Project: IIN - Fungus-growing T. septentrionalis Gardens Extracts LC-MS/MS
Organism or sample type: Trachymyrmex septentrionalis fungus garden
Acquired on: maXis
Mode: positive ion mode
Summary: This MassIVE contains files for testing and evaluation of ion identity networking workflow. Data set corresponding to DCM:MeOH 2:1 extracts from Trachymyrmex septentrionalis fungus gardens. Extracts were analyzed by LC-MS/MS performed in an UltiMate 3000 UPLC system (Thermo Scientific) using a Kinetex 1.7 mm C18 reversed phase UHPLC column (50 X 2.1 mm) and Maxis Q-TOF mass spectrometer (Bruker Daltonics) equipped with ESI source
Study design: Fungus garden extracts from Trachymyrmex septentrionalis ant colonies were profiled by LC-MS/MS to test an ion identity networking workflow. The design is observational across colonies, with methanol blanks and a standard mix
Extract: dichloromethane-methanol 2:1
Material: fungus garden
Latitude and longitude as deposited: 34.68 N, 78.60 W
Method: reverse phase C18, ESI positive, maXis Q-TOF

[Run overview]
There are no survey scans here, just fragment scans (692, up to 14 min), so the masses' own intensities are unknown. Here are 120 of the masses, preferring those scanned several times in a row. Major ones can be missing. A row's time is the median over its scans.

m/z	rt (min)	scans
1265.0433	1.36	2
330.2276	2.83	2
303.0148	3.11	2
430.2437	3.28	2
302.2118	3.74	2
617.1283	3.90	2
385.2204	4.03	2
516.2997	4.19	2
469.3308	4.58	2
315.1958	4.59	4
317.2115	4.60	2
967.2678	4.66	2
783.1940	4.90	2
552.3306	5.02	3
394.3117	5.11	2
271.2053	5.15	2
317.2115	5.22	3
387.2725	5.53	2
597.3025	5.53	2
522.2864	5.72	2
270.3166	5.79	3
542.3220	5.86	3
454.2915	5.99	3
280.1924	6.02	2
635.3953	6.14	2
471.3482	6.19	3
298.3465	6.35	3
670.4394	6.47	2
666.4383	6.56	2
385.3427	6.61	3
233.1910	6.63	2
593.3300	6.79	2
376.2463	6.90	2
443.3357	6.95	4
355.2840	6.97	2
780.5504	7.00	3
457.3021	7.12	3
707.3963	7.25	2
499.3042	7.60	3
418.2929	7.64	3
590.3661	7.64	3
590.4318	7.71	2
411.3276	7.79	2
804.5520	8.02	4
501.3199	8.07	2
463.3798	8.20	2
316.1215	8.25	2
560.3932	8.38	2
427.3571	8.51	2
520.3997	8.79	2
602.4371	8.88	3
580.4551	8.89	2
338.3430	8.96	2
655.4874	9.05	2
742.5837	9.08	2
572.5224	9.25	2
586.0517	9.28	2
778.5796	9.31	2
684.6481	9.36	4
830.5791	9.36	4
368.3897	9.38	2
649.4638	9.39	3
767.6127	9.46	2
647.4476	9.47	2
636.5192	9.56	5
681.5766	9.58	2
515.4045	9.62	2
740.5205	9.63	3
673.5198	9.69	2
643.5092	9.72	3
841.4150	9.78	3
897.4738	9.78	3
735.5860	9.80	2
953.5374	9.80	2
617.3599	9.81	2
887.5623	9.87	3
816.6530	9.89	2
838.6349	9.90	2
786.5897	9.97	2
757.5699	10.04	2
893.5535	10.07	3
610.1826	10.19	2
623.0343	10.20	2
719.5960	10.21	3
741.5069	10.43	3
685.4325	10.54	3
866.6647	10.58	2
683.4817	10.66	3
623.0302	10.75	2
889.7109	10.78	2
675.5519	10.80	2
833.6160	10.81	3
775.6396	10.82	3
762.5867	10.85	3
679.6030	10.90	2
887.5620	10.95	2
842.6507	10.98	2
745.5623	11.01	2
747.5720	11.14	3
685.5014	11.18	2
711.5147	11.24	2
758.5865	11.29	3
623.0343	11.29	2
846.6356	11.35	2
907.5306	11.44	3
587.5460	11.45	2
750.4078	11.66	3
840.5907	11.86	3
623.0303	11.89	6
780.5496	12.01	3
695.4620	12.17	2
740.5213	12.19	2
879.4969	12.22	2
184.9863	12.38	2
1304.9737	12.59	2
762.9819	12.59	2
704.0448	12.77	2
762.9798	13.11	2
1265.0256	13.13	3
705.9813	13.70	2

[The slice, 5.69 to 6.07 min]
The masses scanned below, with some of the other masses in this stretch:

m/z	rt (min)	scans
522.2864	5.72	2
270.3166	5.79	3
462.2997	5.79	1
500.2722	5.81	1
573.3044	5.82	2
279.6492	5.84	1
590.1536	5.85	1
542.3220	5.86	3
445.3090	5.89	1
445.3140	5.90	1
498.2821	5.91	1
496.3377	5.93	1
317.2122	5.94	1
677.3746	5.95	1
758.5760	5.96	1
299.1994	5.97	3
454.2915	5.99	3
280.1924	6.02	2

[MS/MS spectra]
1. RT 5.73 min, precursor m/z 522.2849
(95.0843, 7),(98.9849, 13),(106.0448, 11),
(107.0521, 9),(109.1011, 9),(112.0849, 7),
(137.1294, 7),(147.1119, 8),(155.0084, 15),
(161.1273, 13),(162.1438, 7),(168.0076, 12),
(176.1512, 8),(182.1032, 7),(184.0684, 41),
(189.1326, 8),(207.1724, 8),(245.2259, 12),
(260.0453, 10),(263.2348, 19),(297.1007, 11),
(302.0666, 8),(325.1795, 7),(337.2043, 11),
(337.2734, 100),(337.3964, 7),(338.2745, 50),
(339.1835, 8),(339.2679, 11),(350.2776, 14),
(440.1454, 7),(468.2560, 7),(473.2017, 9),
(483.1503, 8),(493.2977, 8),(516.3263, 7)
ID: Tentatively the lipid LPS 18:2 (C24H44NO9P, [M+H]+).
Peak formulas, by exact mass:
  337.2734 C21H37O3+
  263.2348 C18H31O+
  260.0453 C13H11NO3P+
  245.2259 C18H29+
  182.1032 C6H16NO5+
  109.1011 C8H13+
  98.9849 H4O4P+
  95.0843 C7H11+

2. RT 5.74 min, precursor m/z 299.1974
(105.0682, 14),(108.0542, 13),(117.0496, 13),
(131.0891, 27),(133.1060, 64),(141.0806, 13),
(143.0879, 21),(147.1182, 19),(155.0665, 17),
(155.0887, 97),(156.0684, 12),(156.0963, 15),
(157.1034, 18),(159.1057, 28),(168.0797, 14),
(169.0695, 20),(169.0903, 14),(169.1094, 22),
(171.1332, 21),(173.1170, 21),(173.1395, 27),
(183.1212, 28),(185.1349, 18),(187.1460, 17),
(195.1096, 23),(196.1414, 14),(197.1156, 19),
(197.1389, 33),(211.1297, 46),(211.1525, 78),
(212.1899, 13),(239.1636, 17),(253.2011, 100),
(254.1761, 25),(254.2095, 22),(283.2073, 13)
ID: Best ion formula, uncertain: C20H27O2+. A better scan would help confirm this. Much of the strong signal is not assigned to this ion.

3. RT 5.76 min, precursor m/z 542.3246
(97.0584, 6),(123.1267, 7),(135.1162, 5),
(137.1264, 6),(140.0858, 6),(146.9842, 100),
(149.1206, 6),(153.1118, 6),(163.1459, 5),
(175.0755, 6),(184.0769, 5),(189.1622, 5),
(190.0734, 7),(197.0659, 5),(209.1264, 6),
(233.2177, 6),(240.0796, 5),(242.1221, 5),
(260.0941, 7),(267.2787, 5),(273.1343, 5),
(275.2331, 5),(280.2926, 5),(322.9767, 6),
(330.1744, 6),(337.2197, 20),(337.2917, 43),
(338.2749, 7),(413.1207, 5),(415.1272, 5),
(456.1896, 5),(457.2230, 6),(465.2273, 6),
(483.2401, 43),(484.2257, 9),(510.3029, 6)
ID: Tentatively the lipid LPC 20:5 (C28H48NO7P, [M+H]+).
Peak formulas, by exact mass:
  189.1622 C14H21+
  184.0769 C12H10NO+
  175.0755 C11H11O2+
  146.9842 C4H4O4P+
  135.1162 C10H15+

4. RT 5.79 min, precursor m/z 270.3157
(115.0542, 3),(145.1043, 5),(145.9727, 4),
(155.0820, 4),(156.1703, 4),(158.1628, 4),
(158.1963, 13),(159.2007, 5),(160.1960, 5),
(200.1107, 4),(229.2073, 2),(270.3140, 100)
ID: Best ion formula, uncertain: C18H40N+.

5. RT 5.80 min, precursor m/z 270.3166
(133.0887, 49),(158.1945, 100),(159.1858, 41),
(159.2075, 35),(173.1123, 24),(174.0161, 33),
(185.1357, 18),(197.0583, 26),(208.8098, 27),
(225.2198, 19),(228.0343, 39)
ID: Ion formula C18H40N+; adduct and structure open. A better scan would help confirm this.

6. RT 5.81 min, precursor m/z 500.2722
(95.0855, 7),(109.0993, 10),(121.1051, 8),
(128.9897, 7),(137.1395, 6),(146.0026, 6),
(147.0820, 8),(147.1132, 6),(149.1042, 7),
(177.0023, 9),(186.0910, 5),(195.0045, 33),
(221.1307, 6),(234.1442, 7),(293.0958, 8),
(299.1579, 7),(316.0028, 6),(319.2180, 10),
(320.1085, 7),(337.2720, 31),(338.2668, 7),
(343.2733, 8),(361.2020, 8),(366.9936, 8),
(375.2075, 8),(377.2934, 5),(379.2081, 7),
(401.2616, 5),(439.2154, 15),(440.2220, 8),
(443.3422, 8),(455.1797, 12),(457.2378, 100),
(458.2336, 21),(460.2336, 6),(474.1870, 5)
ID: Best ion formula, uncertain: C23H44NNaO7P+. A better scan would help confirm this. Much of the strong signal is not assigned to this ion.

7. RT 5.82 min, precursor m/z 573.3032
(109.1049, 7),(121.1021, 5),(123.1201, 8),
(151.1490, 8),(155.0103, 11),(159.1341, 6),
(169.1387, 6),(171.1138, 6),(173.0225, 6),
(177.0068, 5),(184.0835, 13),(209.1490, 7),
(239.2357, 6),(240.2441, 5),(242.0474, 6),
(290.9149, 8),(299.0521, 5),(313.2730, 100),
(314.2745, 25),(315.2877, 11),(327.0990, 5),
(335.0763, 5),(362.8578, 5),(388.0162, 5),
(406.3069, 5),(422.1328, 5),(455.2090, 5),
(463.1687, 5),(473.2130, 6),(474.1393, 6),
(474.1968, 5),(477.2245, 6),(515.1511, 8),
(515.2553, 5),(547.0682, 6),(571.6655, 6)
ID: Tentatively the lipid LPI 16:0 (C25H49O12P, [M+H]+).
Peak formulas, by exact mass:
  477.2245 C22H38O9P+
  473.2130 C19H38O11P+
  335.0763 C9H20O11P+
  315.2877 C19H39O3+
  313.2730 C19H37O3+
  299.0521 C9H16O9P+
  239.2357 C16H31O+
  155.0103 C3H8O5P+
  151.1490 C11H19+
  121.1021 C9H13+

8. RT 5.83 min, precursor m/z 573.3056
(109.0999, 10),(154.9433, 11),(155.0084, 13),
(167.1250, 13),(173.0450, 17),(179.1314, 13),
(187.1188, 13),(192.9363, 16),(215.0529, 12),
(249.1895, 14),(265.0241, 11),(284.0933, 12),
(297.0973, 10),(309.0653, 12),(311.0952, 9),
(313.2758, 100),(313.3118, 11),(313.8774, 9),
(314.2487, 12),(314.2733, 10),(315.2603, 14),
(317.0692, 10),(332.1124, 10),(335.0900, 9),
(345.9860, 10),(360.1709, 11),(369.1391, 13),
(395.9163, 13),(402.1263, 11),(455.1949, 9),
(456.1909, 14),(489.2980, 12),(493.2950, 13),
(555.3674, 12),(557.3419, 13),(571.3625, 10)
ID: Best ion formula, uncertain: C25H50O12P+. A better scan would help confirm this.

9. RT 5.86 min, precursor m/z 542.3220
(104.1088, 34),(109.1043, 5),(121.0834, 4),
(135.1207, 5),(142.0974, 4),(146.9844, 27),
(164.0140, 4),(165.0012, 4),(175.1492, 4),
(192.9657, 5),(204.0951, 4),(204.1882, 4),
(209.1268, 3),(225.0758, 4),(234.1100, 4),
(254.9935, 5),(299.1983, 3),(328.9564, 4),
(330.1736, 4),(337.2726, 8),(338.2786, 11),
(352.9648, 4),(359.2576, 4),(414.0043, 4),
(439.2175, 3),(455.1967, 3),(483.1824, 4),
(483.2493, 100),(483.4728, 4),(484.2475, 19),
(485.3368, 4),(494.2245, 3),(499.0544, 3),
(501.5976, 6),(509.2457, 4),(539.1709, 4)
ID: Best ion formula, uncertain: C26H50NNaO7P+.
Peak formulas, by exact mass:
  483.2493 C23H41NaO7P+ (loss of C3H9N)
  175.1492 C13H19+
  146.9844 C4H4O4P+

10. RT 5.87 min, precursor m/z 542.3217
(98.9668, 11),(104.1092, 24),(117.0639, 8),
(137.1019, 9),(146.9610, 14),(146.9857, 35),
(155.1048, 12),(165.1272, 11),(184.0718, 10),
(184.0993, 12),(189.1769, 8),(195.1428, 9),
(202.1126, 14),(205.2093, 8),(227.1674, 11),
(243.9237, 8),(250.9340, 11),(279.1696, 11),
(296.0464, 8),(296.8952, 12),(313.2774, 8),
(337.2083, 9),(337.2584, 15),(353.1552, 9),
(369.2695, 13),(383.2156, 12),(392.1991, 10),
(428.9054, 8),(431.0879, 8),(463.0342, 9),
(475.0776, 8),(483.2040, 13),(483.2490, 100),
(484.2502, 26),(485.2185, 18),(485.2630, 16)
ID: Tentatively the lipid LPC 20:5 (C28H48NO7P, [M+H]+).
Peak formulas, by exact mass:
  485.2630 C25H42O7P+ (loss of C3H7N)
  483.2490 C25H40O7P+ (loss of C3H9N)
  279.1696 C13H28O4P+
  184.0718 C5H15NO4P+
  165.1272 C11H17O+

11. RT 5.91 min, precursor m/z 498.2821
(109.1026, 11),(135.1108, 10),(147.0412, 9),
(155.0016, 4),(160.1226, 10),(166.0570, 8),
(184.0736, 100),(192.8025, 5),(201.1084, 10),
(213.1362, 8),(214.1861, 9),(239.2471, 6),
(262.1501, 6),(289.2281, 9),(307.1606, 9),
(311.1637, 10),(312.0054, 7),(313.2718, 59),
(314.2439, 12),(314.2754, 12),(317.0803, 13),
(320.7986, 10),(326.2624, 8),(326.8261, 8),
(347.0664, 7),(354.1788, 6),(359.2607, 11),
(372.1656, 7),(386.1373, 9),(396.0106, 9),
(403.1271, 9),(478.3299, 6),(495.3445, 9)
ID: Likely formula C22H44NO9P ([M+H]+, ion C22H45NO9P+).
Peak formulas, by exact mass:
  313.2718 C19H37O3+
  311.1637 C13H28O6P+
  184.0736 C5H15NO4P+

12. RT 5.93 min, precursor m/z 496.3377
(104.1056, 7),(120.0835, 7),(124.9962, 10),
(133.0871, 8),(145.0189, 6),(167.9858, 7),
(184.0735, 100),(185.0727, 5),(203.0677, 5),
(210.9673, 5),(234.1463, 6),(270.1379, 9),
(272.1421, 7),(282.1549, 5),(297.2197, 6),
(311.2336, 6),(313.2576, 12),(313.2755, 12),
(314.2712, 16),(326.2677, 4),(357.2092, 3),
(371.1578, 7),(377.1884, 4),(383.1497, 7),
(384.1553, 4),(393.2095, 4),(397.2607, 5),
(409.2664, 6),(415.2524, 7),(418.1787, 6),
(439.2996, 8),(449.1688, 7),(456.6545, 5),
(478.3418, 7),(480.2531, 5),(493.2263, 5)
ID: LPC 16:0, C24H50NO7P, [M+H]+; lysophosphatidylcholine by its class-specific fragments.
Peak formulas, by exact mass:
  326.2677 C19H36NO3+
  314.2712 C18H36NO3+
  311.2336 C15H36O4P+
  297.2197 C14H34O4P+
  203.0677 C5H16O6P+
  184.0735 C5H15NO4P+
  104.1056 C5H14NO+

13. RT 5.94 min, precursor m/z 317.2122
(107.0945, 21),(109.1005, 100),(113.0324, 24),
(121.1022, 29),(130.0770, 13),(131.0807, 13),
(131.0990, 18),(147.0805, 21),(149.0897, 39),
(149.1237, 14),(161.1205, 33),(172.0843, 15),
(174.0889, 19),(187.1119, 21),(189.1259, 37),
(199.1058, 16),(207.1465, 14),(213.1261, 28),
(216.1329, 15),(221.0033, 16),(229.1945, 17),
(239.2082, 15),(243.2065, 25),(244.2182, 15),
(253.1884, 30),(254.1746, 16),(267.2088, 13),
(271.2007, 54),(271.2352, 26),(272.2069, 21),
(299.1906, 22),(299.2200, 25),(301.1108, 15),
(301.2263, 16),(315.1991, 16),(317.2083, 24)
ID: Best ion formula, uncertain: C20H29O3+. Much of the strong signal is not assigned to this ion.

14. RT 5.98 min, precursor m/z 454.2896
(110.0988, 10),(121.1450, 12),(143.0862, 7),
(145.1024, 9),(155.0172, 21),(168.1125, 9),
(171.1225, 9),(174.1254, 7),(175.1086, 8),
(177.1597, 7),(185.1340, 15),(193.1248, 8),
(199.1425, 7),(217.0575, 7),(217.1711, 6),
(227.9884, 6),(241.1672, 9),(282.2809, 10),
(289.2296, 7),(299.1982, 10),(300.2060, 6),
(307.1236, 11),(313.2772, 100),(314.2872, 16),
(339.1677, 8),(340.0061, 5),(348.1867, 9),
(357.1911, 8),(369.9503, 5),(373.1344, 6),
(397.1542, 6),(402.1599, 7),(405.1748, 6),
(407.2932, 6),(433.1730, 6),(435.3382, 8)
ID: Ion formula C21H45NO7P+; adduct and structure open. A better scan would help confirm this. Much of the strong signal is not assigned to this ion.

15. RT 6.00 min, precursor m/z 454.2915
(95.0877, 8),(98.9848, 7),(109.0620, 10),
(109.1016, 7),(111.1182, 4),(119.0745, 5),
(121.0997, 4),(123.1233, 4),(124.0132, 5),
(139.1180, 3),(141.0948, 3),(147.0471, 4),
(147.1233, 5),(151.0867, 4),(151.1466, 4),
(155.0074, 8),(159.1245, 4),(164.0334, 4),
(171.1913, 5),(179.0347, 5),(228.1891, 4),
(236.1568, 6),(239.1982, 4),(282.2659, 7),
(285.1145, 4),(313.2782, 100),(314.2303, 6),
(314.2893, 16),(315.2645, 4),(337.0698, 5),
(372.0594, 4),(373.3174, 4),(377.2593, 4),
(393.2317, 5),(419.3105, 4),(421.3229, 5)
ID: Ion formula C21H45NO7P+; adduct and structure open. Much of the strong signal is not assigned to this ion.

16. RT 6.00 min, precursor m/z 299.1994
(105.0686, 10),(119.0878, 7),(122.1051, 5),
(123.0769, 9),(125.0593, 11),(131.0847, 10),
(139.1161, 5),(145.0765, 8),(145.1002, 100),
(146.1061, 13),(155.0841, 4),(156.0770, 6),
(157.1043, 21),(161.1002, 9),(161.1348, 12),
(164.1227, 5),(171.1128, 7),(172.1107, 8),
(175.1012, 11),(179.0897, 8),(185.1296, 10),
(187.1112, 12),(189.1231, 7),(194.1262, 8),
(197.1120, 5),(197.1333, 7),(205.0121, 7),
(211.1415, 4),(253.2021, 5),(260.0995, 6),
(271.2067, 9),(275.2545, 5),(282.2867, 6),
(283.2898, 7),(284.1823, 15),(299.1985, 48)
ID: Best ion formula, uncertain: C20H27O2+.
Peak formulas, by exact mass:
  299.1985 precursor
  271.2067 C19H27O+ (loss of CO)
  197.1333 C15H17+
  187.1112 C13H15O+
  155.0841 C12H11+
  145.1002 C11H13+
  131.0847 C10H11+
  125.0593 C7H9O2+
  105.0686 C8H9+

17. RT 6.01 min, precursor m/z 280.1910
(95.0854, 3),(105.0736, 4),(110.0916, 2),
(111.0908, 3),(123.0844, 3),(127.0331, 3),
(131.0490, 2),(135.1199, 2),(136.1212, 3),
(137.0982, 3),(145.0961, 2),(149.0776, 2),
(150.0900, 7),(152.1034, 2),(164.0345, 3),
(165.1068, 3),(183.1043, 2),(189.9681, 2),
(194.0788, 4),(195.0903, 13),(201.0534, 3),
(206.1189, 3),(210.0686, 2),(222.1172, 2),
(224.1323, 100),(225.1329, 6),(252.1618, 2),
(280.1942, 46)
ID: Best ion formula, uncertain: C16H26NO3+. A better scan would help confirm this. Much of the strong signal is not assigned to this ion.

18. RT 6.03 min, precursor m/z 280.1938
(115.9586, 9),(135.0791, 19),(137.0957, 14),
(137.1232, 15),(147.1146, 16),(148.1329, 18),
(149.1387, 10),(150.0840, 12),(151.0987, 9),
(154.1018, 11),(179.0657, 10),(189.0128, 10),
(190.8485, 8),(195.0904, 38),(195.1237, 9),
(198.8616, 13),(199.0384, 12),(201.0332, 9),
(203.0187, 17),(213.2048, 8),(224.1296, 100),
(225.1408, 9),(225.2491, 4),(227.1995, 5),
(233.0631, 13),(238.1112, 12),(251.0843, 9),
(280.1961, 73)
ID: Fragments with one fitting formula: 148.1329 C7H18NO2+. No formula scored well. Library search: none.

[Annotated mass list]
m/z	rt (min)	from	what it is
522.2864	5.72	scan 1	tentatively LPS 18:2, C24H44NO9P [M+H]+
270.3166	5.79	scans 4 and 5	tentatively C18H40N+
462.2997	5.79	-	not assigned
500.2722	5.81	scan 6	tentatively C23H44NNaO7P+ (the spectrum may be mixed)
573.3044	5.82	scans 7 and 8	tentatively LPI 16:0, C25H49O12P [M+H]+
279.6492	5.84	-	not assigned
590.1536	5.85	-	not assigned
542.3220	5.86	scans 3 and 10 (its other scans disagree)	tentatively LPC 20:5, C28H48NO7P [M+H]+
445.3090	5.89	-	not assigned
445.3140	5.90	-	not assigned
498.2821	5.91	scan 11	probably C22H44NO9P [M+H]+
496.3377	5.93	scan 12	LPC 16:0, C24H50NO7P [M+H]+
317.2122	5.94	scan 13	tentatively C20H29O3+ (the spectrum may be mixed)
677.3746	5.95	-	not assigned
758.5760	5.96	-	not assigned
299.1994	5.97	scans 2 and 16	tentatively C20H27O2+ (the spectrum may be mixed)
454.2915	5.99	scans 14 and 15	probably C21H45NO7P+ (the spectrum may be mixed)
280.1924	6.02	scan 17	tentatively C16H26NO3+ (the spectrum may be mixed)